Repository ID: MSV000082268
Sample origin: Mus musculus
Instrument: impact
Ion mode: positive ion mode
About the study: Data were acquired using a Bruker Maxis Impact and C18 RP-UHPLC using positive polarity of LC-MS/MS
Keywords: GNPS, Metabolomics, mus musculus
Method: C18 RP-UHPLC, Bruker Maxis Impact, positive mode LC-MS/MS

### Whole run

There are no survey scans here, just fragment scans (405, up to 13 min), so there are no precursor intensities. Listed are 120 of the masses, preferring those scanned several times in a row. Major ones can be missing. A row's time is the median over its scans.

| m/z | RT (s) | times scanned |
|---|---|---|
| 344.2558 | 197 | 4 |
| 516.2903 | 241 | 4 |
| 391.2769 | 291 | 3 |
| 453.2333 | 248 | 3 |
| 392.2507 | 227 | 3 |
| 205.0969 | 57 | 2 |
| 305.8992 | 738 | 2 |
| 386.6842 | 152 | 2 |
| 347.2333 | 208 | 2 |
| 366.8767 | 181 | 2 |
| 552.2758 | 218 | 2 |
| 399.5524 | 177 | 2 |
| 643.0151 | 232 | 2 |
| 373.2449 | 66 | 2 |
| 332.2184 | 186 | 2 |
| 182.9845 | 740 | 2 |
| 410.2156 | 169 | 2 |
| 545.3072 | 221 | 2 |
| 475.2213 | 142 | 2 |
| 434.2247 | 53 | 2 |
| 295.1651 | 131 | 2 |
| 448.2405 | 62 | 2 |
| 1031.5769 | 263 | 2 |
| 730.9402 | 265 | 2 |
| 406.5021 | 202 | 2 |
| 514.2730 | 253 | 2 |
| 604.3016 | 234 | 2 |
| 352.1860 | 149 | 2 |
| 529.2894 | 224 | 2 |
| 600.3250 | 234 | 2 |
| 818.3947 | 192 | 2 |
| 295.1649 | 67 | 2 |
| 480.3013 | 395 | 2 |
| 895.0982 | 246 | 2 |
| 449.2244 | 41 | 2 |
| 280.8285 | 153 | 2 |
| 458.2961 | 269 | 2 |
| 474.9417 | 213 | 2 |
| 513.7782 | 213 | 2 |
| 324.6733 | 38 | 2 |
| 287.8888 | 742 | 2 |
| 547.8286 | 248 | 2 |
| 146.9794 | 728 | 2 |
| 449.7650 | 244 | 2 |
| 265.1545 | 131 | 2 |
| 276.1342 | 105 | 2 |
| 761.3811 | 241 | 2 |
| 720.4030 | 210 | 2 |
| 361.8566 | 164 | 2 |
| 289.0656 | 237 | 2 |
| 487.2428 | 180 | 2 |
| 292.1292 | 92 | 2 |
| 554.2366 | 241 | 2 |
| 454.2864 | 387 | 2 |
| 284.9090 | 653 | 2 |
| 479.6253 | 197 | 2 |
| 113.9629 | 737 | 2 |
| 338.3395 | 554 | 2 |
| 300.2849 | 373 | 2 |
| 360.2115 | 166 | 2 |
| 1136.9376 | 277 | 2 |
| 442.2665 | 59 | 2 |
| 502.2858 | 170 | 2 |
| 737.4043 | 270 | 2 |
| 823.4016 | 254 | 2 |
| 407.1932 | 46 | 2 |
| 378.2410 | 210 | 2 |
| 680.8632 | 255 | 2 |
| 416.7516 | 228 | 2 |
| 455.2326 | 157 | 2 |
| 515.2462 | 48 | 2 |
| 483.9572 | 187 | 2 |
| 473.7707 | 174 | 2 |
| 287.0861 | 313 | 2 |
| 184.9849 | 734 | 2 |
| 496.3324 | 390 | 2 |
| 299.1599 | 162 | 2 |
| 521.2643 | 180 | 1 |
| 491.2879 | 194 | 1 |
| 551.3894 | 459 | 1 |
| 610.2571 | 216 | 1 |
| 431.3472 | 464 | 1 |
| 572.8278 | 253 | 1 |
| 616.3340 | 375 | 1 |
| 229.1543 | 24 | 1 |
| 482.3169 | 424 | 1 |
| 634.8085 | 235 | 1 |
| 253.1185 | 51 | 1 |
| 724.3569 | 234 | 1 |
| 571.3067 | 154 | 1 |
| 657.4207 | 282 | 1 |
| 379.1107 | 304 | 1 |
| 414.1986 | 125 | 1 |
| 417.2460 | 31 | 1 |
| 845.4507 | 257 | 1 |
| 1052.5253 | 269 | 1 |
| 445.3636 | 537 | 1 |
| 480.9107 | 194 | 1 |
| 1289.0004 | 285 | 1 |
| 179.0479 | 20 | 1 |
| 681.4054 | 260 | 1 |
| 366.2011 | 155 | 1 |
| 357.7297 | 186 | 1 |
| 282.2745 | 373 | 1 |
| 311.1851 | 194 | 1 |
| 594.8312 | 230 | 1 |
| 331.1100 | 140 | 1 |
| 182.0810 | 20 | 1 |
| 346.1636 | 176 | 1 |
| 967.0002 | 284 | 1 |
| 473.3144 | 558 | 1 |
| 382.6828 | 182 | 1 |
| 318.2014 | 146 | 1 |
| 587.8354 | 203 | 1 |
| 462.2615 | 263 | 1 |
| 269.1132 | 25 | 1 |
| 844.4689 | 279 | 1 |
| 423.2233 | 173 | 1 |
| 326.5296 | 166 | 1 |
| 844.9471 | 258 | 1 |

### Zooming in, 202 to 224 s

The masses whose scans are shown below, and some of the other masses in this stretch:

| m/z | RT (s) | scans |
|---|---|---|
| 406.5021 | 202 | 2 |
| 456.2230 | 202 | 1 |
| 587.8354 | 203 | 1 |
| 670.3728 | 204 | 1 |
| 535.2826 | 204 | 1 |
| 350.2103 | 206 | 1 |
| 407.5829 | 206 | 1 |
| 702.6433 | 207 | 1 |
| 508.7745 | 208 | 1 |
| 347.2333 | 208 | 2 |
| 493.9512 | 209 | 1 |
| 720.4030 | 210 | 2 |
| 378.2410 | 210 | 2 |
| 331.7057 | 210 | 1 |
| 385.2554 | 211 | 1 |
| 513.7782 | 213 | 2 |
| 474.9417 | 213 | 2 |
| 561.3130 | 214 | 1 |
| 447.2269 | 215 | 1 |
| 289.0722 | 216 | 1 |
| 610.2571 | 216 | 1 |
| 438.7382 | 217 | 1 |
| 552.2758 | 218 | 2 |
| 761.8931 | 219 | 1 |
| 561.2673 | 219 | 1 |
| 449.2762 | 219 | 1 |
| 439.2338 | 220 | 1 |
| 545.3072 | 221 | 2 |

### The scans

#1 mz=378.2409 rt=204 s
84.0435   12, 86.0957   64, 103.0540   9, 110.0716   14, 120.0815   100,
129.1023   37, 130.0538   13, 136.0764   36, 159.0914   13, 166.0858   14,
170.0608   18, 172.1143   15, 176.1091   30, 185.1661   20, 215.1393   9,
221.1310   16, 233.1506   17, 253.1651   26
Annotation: Tentative composition C20H32N3O4+.

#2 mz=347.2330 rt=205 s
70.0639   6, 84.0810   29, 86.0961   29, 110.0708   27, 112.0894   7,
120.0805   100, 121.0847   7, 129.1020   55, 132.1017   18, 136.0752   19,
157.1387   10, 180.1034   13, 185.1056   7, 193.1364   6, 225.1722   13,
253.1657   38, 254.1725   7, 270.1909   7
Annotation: Tentative composition C20H31N2O3+. (p = 0.61).
Peak assignments: 70.0639 = C4H8N+ | 84.0810 = C5H10N+ | 86.0961 = C5H12N+ | 129.1020 = C6H13N2O+ | 132.1017 = C6H14NO2+ | 136.0752 = C8H10NO+ | 185.1056 = C12H13N2+ | 253.1657 = C14H23NO3+• | 254.1725 = C14H24NO3+

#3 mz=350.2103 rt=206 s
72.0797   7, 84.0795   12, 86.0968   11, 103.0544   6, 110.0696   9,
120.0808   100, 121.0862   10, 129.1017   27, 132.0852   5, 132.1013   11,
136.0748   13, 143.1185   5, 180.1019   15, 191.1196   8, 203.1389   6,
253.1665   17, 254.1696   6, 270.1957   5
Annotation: Low-mass fragments fit 103.0544 C8H7+, 86.0968 C5H12N+, 84.0795 C5H10N+, 72.0797 C4H10N+. No confident formula. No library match.

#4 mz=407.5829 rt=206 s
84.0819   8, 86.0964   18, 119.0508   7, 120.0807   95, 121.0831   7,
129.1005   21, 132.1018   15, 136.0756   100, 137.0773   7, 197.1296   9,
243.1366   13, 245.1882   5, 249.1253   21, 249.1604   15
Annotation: Low-mass fragments fit 136.0756 C8H10NO+, 132.1018 C6H14NO2+, 86.0964 C5H12N+. No confident formula. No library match.

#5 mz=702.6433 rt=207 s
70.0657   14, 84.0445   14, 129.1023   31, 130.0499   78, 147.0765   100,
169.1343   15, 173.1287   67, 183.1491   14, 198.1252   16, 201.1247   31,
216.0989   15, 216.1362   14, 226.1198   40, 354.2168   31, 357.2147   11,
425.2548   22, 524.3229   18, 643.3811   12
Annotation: Low-mass fragments fit 130.0499 C5H8NO3+, 129.1023 C6H13N2O+, 84.0445 C4H6NO+, 70.0657 C4H8N+. No confident formula. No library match.

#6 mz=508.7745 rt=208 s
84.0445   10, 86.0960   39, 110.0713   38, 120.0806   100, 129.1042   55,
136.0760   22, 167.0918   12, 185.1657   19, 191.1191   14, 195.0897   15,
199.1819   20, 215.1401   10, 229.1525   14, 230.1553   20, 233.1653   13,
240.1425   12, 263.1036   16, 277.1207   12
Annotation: Low-mass fragments fit 136.0760 C8H10NO+, 86.0960 C5H12N+, 84.0445 C4H6NO+. No confident formula. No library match.

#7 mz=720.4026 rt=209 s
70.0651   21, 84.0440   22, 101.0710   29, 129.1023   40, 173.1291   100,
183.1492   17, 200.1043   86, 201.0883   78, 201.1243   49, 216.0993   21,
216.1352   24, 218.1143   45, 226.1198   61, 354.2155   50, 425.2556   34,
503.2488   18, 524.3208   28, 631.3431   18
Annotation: Low-mass fragments fit 129.1023 C6H13N2O+, 101.0710 C4H9N2O+, 84.0440 C4H6NO+, 70.0651 C4H8N+. No confident formula. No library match.

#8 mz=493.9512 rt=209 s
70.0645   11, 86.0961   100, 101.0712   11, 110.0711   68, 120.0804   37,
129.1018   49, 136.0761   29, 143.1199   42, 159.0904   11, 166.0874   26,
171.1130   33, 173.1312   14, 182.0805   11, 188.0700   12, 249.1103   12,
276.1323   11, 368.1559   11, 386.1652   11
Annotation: Low-mass fragments fit 159.0904 C10H11N2+, 136.0761 C8H10NO+, 101.0712 C4H9N2O+, 86.0961 C5H12N+, 70.0645 C4H8N+. No confident formula. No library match.

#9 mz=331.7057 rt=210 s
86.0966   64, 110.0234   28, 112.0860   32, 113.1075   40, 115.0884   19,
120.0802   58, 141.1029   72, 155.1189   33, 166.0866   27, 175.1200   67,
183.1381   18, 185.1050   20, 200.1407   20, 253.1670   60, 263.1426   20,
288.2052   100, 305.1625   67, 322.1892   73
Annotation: Low-mass fragments fit 113.1075 C6H13N2+, 110.0234 C5H4NO2+, 86.0966 C5H12N+. No confident formula. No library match.

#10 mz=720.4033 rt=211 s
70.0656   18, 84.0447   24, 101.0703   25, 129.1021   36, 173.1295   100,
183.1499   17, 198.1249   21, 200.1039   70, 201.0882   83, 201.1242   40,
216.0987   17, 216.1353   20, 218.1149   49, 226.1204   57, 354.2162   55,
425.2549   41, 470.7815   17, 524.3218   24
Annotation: Low-mass fragments fit 129.1021 C6H13N2O+, 101.0703 C4H9N2O+, 84.0447 C4H6NO+, 70.0656 C4H8N+. No confident formula. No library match.

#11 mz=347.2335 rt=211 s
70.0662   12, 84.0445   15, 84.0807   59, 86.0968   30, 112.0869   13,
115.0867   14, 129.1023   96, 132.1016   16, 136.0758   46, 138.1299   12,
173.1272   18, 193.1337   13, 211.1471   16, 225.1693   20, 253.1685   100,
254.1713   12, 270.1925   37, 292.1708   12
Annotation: Low-mass fragments fit 136.0758 C8H10NO+, 129.1023 C6H13N2O+, 115.0867 C5H11N2O+, 86.0968 C5H12N+, 84.0807 C5H10N+, 84.0445 C4H6NO+. Formula candidates: C20H31N2O3+, score 0.49. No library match.

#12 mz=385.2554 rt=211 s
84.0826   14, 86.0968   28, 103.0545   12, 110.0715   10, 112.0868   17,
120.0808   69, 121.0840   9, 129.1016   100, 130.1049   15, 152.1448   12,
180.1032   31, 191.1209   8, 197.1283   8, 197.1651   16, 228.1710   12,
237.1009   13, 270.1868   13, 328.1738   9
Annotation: Low-mass fragments fit 103.0545 C8H7+, 86.0968 C5H12N+. No confident formula. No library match.

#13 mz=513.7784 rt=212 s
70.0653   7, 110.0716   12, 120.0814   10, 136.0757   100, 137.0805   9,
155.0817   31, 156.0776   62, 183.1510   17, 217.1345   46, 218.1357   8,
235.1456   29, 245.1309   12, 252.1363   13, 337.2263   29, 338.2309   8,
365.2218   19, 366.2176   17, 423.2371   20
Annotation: Low-mass fragments fit 136.0757 C8H10NO+, 70.0653 C4H8N+. No confident formula. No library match.

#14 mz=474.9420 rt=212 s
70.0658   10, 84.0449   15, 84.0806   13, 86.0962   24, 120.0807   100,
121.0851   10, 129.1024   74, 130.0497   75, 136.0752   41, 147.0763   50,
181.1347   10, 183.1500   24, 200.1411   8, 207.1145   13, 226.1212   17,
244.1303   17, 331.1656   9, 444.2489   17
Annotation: Low-mass fragments fit 130.0497 C5H8NO3+, 129.1024 C6H13N2O+, 86.0962 C5H12N+, 84.0806 C5H10N+, 84.0449 C4H6NO+, 70.0658 C4H8N+. No confident formula. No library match.

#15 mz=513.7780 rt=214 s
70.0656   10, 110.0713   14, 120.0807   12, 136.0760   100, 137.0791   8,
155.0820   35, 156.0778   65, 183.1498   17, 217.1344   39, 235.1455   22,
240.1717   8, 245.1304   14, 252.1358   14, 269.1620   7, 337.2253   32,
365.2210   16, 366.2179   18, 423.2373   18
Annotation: Low-mass fragments fit 136.0760 C8H10NO+, 70.0656 C4H8N+. No confident formula. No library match.

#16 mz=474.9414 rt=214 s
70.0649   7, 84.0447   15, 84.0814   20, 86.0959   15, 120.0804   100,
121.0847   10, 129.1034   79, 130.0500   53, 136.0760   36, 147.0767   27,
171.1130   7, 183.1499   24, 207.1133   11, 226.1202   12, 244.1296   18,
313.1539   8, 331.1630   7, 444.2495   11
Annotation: Low-mass fragments fit 136.0760 C8H10NO+, 86.0959 C5H12N+, 84.0814 C5H10N+, 84.0447 C4H6NO+, 70.0649 C4H8N+. No confident formula. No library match.

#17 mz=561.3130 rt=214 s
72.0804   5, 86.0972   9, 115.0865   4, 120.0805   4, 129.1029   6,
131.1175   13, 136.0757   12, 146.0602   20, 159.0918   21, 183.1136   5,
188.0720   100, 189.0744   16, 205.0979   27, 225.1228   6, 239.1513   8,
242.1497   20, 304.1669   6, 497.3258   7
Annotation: Low-mass fragments fit 136.0757 C8H10NO+, 86.0972 C5H12N+. No confident formula. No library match.

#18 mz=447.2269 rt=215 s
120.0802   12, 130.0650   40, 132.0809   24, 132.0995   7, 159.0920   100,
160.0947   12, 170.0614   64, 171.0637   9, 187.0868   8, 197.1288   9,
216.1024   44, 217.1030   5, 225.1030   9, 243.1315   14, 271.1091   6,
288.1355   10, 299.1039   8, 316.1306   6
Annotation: Likely formula C22H30N4O6 ([M+H]+, ion C22H31N4O6+). (p = 1.00). Likely class: Polypeptides.
Peak assignments: 130.0650 = C9H8N+ | 132.0809 = C9H10N+ | 159.0920 = C10H11N2+ | 187.0868 = C11H11N2O+ | 197.1288 = C10H17N2O2+ | 216.1024 = C13H14NO2+ | 243.1315 = C11H19N2O4+ | 271.1091 = C20H15O+ | 288.1355 = C20H18NO+ | 316.1306 = C21H18NO2+
Structure candidates for C22H30N4O6 [M+H]+, most likely first: CC(C)CC(NC(=O)C(CCC(=O)O)NC(=O)C(N)Cc1c[nH]c2ccccc12)C(=O)O 0.13 | CCC(C)C(NC(=O)C(CCC(=O)O)NC(=O)C(N)Cc1c[nH]c2ccccc12)C(=O)O 0.07 | not listed 0.80

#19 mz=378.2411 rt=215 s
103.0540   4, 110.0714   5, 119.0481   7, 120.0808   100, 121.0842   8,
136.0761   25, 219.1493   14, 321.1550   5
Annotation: Likely formula C20H31N3O4 ([M+H]+, ion C20H32N3O4+). (p = 0.93).
Peak assignments: 103.0540 = C8H7+ | 110.0714 = C5H8N3+ | 119.0481 = C8H7O+ | 136.0761 = C8H10NO+ | 219.1493 = C13H19N2O+
Structure candidates for C20H31N3O4 [M+H]+, most likely first: Phe-Val-Ile, CCC(C)C(NC(=O)C(NC(=O)C(N)Cc1ccccc1)C(C)C)C(=O)O 0.08 | Phe-Val-Leu, CC(C)CC(NC(=O)C(NC(=O)C(N)Cc1ccccc1)C(C)C)C(=O)O 0.05 | Phe-Ile-Val, CCC(C)C(NC(=O)C(N)Cc1ccccc1)C(=O)NC(C(=O)O)C(C)C 0.03 | not listed 0.84

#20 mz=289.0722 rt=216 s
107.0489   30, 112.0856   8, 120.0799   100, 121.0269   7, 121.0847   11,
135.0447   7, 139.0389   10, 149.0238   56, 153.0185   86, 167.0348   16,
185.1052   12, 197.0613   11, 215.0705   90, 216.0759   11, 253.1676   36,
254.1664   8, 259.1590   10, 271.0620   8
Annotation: Losses from the precursor: C2H2O3 to 215.0705. Low-mass fragments fit 139.0389 C7H7O3+. No confident formula. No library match.

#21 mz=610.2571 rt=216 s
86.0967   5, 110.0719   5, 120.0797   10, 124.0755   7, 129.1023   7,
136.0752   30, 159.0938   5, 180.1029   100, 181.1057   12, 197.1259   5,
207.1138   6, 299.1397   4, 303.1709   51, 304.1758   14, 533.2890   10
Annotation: Low-mass fragments fit 129.1023 C6H13N2O+. No confident formula. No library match.

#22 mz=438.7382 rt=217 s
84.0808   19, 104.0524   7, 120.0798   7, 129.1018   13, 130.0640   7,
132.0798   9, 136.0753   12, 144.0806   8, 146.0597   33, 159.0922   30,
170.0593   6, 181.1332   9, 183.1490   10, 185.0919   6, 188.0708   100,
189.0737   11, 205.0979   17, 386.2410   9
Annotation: Low-mass fragments fit 144.0806 C10H10N+, 132.0798 C9H10N+, 130.0640 C9H8N+, 84.0808 C5H10N+. No confident formula. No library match.

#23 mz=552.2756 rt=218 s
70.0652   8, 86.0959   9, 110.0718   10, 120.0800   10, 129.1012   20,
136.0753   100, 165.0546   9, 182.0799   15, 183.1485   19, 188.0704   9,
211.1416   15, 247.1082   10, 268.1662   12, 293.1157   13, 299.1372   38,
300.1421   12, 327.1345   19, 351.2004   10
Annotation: Low-mass fragments fit 86.0959 C5H12N+, 70.0652 C4H8N+. No confident formula. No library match.

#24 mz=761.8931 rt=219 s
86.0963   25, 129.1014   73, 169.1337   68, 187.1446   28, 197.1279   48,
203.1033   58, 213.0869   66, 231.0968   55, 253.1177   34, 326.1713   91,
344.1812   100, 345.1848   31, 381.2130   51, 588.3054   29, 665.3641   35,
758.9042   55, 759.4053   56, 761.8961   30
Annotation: Low-mass fragments fit 169.1337 C9H17N2O+, 86.0963 C5H12N+. No confident formula. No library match.

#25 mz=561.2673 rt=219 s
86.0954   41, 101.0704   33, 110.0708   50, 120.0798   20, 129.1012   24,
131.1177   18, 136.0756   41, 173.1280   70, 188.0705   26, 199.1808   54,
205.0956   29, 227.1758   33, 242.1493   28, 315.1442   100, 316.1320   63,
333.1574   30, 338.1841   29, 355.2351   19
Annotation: Low-mass fragments fit 136.0756 C8H10NO+, 101.0704 C4H9N2O+, 86.0954 C5H12N+. No confident formula. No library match.

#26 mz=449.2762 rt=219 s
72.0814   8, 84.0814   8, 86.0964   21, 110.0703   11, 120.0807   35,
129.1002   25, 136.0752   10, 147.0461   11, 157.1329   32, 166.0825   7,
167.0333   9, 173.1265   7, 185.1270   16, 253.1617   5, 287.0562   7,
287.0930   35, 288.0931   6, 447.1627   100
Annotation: Ion formula C23H37N4O5+; adduct and structure open. This scan alone may not settle the call.

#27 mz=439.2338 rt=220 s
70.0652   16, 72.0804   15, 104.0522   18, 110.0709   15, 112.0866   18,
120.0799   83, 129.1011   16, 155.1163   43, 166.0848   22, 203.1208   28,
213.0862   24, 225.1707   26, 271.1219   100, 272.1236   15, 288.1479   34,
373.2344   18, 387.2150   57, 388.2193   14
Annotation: Tentative composition C22H32N4NaO4+. This ion alone may not settle the call. (p = 0.55).
Peak assignments: 70.0652 = C4H8N+ | 72.0804 = C4H10N+ | 110.0709 = C5H8N3+ | 112.0866 = C5H10N3+ | 129.1011 = C6H13N2O+ | 155.1163 = C8H15N2O+ | 166.0848 = C9H12NO2+ | 225.1707 = C11H21N4O+ | 271.1219 = C19H15N2+ | 288.1479 = C19H18N3+

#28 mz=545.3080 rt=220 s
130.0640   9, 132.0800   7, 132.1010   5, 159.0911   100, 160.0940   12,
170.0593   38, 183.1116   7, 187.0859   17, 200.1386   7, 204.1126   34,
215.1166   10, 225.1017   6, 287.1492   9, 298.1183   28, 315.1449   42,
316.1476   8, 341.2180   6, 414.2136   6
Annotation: Likely formula C27H40N6O6 ([M+H]+, ion C27H41N6O6+). This scan alone may not settle the call. (p = 0.83).
Peak assignments: 130.0640 = C9H8N+ | 132.0800 = C9H10N+ | 132.1010 = C6H14NO2+ | 159.0911 = C10H11N2+ | 170.0593 = C11H8NO+ | 183.1116 = C9H15N2O2+ | 187.0859 = C11H11N2O+ | 200.1386 = C9H18N3O2+ | 204.1126 = C11H14N3O+ | 215.1166 = C13H15N2O+ | 225.1017 = C14H13N2O+
Structure candidates for C27H40N6O6 [M+H]+, most likely first: CC(C)CC(NC(=O)C(NC(=O)C(CCC(N)=O)NC(=O)C(N)Cc1c[nH]c2ccccc12)C(C)C)C(=O)O (in silico) 0.10 | CCC(C)C(NC(=O)C(NC(=O)C(CCC(N)=O)NC(=O)C(N)Cc1c[nH]c2ccccc12)C(C)C)C(=O)O (in silico) 0.05 | not listed 0.85

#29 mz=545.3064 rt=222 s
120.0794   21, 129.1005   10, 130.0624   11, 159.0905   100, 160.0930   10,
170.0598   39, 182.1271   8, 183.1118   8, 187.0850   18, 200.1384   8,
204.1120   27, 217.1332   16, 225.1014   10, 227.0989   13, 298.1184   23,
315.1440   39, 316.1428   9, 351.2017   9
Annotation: Likely formula C27H40N6O6 ([M+H]+, ion C27H41N6O6+). (p = 0.87).
Peak assignments: 159.0905 = C10H11N2+ | 170.0598 = C11H8NO+ | 182.1271 = C9H16N3O+ | 183.1118 = C9H15N2O2+ | 187.0850 = C11H11N2O+ | 200.1384 = C9H18N3O2+ | 204.1120 = C11H14N3O+ | 217.1332 = C13H17N2O+ | 225.1014 = C14H13N2O+ | 227.0989 = C5H15N4O6+ | 315.1440 = C16H19N4O3+ | 351.2017 = C17H27N4O4+
Structure candidates for C27H40N6O6 [M+H]+, most likely first: CC(C)CC(NC(=O)C(NC(=O)C(CCC(N)=O)NC(=O)C(N)Cc1c[nH]c2ccccc12)C(C)C)C(=O)O (in silico) 0.12 | CCC(C)C(NC(=O)C(NC(=O)C(CCC(N)=O)NC(=O)C(N)Cc1c[nH]c2ccccc12)C(C)C)C(=O)O (in silico) 0.07 | not listed 0.81

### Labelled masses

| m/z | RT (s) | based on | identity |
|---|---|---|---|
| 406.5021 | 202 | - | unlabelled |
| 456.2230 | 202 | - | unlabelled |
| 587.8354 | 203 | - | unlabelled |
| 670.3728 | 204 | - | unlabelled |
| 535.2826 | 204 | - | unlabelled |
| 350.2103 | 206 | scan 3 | unlabelled |
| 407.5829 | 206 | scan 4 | unlabelled |
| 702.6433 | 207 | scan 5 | unlabelled |
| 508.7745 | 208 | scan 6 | unlabelled |
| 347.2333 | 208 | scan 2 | tentatively C20H31N2O3+ |
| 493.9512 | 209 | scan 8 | unlabelled |
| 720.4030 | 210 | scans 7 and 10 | unlabelled |
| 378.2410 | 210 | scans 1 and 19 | probably C20H31N3O4 [M+H]+ |
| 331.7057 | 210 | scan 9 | unlabelled |
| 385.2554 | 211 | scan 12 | unlabelled |
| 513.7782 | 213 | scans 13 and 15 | unlabelled |
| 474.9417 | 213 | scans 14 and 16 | unlabelled |
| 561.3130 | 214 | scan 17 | unlabelled |
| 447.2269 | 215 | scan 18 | probably C22H30N4O6 [M+H]+ |
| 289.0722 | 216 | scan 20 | unlabelled |
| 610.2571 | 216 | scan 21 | unlabelled |
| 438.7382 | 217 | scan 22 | unlabelled |
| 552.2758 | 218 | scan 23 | unlabelled |
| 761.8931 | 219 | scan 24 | unlabelled |
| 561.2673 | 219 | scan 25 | unlabelled |
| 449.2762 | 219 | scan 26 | probably C23H37N4O5+ |
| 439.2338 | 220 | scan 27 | tentatively C22H32N4NaO4+ |
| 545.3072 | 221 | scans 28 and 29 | probably C27H40N6O6 [M+H]+ |